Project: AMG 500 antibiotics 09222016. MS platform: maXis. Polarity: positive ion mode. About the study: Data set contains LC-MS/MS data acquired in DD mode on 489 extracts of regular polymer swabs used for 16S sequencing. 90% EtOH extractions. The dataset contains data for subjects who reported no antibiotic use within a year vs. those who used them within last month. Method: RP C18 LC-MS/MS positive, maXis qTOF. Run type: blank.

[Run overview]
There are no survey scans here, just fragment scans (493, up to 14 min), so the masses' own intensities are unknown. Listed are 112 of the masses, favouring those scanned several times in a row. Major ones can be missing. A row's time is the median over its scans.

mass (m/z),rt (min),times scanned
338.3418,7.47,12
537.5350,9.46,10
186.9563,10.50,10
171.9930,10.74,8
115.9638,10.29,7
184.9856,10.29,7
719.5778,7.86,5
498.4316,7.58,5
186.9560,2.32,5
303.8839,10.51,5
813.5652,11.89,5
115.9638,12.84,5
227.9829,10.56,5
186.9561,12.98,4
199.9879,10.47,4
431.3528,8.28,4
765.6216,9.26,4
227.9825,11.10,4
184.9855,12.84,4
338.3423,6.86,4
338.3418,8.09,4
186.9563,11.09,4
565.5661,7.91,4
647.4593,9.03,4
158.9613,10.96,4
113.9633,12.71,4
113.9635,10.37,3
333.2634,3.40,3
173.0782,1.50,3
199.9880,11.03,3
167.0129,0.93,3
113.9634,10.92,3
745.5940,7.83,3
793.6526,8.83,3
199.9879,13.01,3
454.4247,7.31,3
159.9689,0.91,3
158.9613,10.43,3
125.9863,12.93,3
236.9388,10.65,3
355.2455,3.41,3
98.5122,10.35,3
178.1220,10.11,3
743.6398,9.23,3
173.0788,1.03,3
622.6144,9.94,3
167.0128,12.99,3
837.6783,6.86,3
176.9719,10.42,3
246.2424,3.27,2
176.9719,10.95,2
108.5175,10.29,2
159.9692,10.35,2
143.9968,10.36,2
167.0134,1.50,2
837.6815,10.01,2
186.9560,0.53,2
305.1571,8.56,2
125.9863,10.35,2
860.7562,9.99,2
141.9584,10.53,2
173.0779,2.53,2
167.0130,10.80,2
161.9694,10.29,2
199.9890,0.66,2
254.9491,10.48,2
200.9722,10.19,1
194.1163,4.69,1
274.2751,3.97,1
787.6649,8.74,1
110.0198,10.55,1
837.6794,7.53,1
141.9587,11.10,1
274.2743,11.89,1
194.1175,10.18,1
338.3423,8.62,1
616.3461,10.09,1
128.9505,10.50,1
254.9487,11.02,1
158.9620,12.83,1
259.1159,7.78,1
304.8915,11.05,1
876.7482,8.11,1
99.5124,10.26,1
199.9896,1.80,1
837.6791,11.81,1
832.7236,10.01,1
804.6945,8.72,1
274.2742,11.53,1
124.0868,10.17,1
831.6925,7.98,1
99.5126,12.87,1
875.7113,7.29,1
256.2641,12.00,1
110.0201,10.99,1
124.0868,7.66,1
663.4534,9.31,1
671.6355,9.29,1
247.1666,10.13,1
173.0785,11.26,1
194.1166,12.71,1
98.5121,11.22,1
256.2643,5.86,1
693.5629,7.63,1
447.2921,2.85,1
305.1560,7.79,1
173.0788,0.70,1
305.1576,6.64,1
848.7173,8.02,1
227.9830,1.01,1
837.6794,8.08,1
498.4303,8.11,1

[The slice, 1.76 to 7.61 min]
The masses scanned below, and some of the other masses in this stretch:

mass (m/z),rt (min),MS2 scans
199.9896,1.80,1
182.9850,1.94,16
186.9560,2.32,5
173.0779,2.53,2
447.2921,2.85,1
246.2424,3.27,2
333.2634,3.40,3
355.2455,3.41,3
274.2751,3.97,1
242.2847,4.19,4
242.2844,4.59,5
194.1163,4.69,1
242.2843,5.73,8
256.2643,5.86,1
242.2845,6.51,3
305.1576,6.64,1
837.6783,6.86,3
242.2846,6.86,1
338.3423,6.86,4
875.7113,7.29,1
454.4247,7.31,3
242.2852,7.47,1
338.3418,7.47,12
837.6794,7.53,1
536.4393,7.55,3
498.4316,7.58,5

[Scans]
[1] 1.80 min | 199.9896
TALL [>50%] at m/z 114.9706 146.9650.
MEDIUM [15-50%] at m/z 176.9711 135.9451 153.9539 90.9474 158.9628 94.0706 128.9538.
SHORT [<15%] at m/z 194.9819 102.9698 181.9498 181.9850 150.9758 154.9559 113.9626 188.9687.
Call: Reads as inorganic or metal-containing ion. Estimated probability 0.80.

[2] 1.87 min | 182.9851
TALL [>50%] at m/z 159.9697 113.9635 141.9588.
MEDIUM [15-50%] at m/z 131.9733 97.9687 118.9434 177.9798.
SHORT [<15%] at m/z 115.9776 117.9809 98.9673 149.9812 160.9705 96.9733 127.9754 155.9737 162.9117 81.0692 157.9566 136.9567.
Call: Reads as inorganic or metal-containing ion. Estimated probability 0.80.

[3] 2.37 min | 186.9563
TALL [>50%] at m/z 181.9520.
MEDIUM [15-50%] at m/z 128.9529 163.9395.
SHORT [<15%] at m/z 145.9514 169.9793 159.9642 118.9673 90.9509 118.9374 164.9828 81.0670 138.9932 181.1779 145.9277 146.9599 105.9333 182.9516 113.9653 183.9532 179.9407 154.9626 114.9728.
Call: Reads as inorganic or metal-containing ion. A better scan would help confirm this. Estimated probability 0.78.

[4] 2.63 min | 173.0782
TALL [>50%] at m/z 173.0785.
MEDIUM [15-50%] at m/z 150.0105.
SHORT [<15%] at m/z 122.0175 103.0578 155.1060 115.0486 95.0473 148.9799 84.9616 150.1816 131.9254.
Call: Best ion formula, uncertain: C6H14NaO4+. This ion alone may not settle the call.

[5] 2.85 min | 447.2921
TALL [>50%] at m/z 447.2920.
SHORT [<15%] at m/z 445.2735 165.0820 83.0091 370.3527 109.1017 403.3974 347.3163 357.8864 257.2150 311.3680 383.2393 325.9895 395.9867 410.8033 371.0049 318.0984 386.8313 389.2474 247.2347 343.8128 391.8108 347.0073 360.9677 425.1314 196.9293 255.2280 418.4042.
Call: Best ion formula, uncertain: C21H44NaO8+. This ion alone may not settle the call.

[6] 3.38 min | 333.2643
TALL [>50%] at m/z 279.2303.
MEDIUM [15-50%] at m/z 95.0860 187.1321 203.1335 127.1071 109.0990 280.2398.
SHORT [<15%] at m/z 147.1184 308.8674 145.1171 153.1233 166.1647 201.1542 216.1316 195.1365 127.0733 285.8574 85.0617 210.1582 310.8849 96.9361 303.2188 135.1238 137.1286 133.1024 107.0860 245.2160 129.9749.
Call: Likely formula C18H36O5 ([M+H]+, ion C18H37O5+). Estimated probability 0.82. Class: Fatty Acyls.
Fragment ions: 95.0860: C7H11+ | 107.0860: C8H11+ | 187.1321: C10H19O3+ | 279.2303: C18H31O2+
Candidates for C18H36O5 [M+H]+, with the chance of each: Isophloionolic acid, O=C(O)CCCCCCCC(O)C(O)CCCCCCCCO 0.05 | 9,10,13-trihydroxystearic acid, CCCCCC(O)CCC(O)C(O)CCCCCCCC(=O)O 0.03 | 9,10,12-trihydroxyoctadecanoic acid, CCCCCCC(O)CC(O)C(O)CCCCCCCC(=O)O 0.03 | none of these 0.89

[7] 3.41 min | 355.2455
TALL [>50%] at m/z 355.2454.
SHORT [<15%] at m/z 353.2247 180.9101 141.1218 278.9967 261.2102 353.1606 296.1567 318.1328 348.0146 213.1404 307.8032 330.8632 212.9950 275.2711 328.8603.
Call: Comes out with scan 6, and together they fit one molecule, C18H36O5, as [M+H]+ there and [M+Na]+ here. The ion is then C18H36NaO5+.

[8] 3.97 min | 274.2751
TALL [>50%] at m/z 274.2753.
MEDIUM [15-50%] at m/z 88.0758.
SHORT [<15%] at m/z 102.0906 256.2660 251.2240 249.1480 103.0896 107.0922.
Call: Tentatively Lauryldiethanolamine, CCCCCCCCCCCCN(CCO)CCO or a related isomer (C16H35NO2, [M+H]+). Estimated probability 0.61.
Fragment ions: 88.0758: C4H10NO+ | 102.0906: C5H12NO+ | 274.2753: C16H36NO2+ precursor

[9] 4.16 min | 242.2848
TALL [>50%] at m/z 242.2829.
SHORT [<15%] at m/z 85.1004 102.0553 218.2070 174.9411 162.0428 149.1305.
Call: Composition C16H36N+; not identified further.

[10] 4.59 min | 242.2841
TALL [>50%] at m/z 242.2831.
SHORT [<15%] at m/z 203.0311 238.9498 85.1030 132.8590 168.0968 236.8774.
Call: Composition C16H36N+; not identified further.

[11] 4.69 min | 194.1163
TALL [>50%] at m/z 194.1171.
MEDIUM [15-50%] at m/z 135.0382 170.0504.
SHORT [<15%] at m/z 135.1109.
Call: Best ion formula, uncertain: C11H16NO2+. A better scan would help confirm this.

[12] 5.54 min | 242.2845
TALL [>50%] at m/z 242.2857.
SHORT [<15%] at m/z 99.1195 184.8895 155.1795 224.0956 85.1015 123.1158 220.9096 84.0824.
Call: Composition C16H36N+; not identified further.

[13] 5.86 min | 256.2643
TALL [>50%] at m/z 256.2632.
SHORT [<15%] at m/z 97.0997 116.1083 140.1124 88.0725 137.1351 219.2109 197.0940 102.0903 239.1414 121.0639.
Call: Likely formula C16H33NO ([M+H]+, ion C16H34NO+).

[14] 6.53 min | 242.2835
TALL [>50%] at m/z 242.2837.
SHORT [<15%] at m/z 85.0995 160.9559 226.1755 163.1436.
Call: Composition C16H36N+; not identified further. A better scan would help confirm this.

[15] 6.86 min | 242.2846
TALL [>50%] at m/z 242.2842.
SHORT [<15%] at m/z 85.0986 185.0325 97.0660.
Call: Composition C16H36N+; not identified further.

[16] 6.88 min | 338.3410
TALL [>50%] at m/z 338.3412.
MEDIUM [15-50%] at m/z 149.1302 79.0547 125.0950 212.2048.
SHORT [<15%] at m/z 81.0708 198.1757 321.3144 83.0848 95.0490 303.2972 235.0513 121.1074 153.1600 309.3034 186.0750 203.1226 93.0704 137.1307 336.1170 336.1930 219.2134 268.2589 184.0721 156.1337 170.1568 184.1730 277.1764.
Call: Composition C22H44NO+; not identified further. A better scan would help confirm this.

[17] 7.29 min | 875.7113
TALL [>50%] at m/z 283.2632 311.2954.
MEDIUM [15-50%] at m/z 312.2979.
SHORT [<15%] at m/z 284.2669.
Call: Tentatively CCCCCCCCCCCCCCCCCC(=O)OCCOCCOCCOCCOCCOCCOCCOCCOC(=O)CCCCCCCCCCCCCCC or a related isomer (C50H98O11, [M+H]+). Estimated probability 0.51.
Fragment ions: 283.2632: C18H35O2+ | 311.2954: C20H39O2+
Candidates for C50H98O11 [M+H]+, with the chance of each: CCCCCCCCCCCCCCCCCC(=O)OCCOCCOCCOCCOCCOCCOCCOCCOC(=O)CCCCCCCCCCCCCCC 0.40 | none of these 0.60

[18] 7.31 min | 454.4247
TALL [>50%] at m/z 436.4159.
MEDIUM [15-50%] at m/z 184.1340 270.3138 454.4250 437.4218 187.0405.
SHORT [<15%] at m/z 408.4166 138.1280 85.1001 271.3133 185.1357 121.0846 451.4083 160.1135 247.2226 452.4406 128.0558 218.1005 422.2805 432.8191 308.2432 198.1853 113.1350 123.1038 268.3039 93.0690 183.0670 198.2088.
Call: Tentatively 10-(octadecylamino)-10-oxodecanoic acid, CCCCCCCCCCCCCCCCCCNC(=O)CCCCCCCCC(=O)O or a related isomer (C28H55NO3, [M+H]+). Estimated probability 0.63. Class: Fatty Acyls.
Fragment ions: 85.1001: C6H13+ | 138.1280: C9H16N+ | 184.1340: C10H18NO2+ | 270.3138: C18H40N+ | 436.4159: C28H54NO2+ | 454.4250: C28H56NO3+ precursor

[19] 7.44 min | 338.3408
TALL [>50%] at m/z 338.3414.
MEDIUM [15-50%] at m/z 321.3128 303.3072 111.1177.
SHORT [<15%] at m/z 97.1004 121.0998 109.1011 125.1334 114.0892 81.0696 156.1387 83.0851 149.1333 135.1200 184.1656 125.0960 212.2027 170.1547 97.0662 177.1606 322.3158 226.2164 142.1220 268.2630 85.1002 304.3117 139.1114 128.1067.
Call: Composition C22H44NO+; not identified further. A better scan would help confirm this. Estimated probability 0.98.
Fragment ions: 81.0696: C6H9+ | 83.0851: C6H11+ | 85.1002: C6H13+ | 97.1004: C7H13+ | 109.1011: C8H13+ | 111.1177: C8H15+ | 125.0960: C8H13O+ | 125.1334: C9H17+ | 128.1067: C7H14NO+ | 139.1114: C9H15O+ | 142.1220: C8H16NO+ | 149.1333: C11H17+ | 156.1387: C9H18NO+ | 170.1547: C10H20NO+ | 226.2164: C14H28NO+ | 268.2630: C17H34NO+ | 338.3414: C22H44NO+ precursor

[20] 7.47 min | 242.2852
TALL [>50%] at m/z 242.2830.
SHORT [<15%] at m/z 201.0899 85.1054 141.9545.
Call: Best ion formula, uncertain: C16H36N+.

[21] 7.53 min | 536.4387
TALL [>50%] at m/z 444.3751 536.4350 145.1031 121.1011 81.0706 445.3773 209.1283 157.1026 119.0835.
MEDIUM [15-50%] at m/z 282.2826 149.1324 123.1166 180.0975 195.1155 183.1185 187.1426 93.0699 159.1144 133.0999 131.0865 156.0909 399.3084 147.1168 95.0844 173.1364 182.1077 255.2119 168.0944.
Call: Mass differences fit C3H9NO2 to 445.3773.

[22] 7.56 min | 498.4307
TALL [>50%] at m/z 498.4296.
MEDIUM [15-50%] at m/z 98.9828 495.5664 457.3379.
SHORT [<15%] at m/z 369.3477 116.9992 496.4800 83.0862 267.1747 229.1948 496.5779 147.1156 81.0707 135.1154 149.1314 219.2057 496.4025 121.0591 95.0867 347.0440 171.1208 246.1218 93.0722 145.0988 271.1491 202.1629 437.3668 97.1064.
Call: Unassigned.

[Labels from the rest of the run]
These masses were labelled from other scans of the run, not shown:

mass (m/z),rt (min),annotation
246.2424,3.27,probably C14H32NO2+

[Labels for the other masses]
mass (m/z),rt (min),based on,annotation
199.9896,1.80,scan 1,probably an inorganic or metal-containing ion
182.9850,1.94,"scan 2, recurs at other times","probably an inorganic or metal-containing ion (perhaps background, or a peak's tail)"
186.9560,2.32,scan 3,probably an inorganic or metal-containing ion
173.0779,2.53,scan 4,tentatively C6H14NaO4+
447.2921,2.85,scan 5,tentatively C21H44NaO8+
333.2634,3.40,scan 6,probably C18H36O5 [M+H]+
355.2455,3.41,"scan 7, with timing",probably [M+Na]+ of the molecule that gives 333.2634 (C18H36O5)
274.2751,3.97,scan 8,"tentatively Lauryldiethanolamine or an isomer, C16H35NO2 [M+H]+, usually a lab contaminant"
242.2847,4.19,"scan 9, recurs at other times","probably C16H36N+ (perhaps background, or a peak's tail)"
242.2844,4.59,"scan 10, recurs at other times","probably C16H36N+ (perhaps background, or a peak's tail)"
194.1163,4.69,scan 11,tentatively C11H16NO2+
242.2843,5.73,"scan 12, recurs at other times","probably C16H36N+ (perhaps background, or a peak's tail)"
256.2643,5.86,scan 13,probably C16H33NO [M+H]+
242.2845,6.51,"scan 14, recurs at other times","probably C16H36N+ (perhaps background, or a peak's tail)"
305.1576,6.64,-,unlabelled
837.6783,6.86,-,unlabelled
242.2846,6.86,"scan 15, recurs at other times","probably C16H36N+ (perhaps background, or a peak's tail)"
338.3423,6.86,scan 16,probably C22H44NO+
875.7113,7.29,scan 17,"tentatively CCCCCCCCCCCCCCCCCC(=O)OCCOCCOCCOCCOCCOCCOCCOCCOC(=O)CCCCCCCCCCCCCCC or an isomer, C50H98O11 [M+H]+, usually a lab contaminant"
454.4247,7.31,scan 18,"tentatively 10-(octadecylamino)-10-oxodecanoic acid or an isomer, C28H55NO3 [M+H]+, usually a lab contaminant"
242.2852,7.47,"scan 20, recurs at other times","tentatively C16H36N+ (perhaps background, or a peak's tail)"
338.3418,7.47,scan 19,probably C22H44NO+
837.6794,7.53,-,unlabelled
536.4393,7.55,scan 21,unlabelled
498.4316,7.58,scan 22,unlabelled

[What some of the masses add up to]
- At 3.40 min, 2 masses probably come from one molecule, C18H36O5: 333.2634 [M+H]+ and 355.2455 [M+Na]+.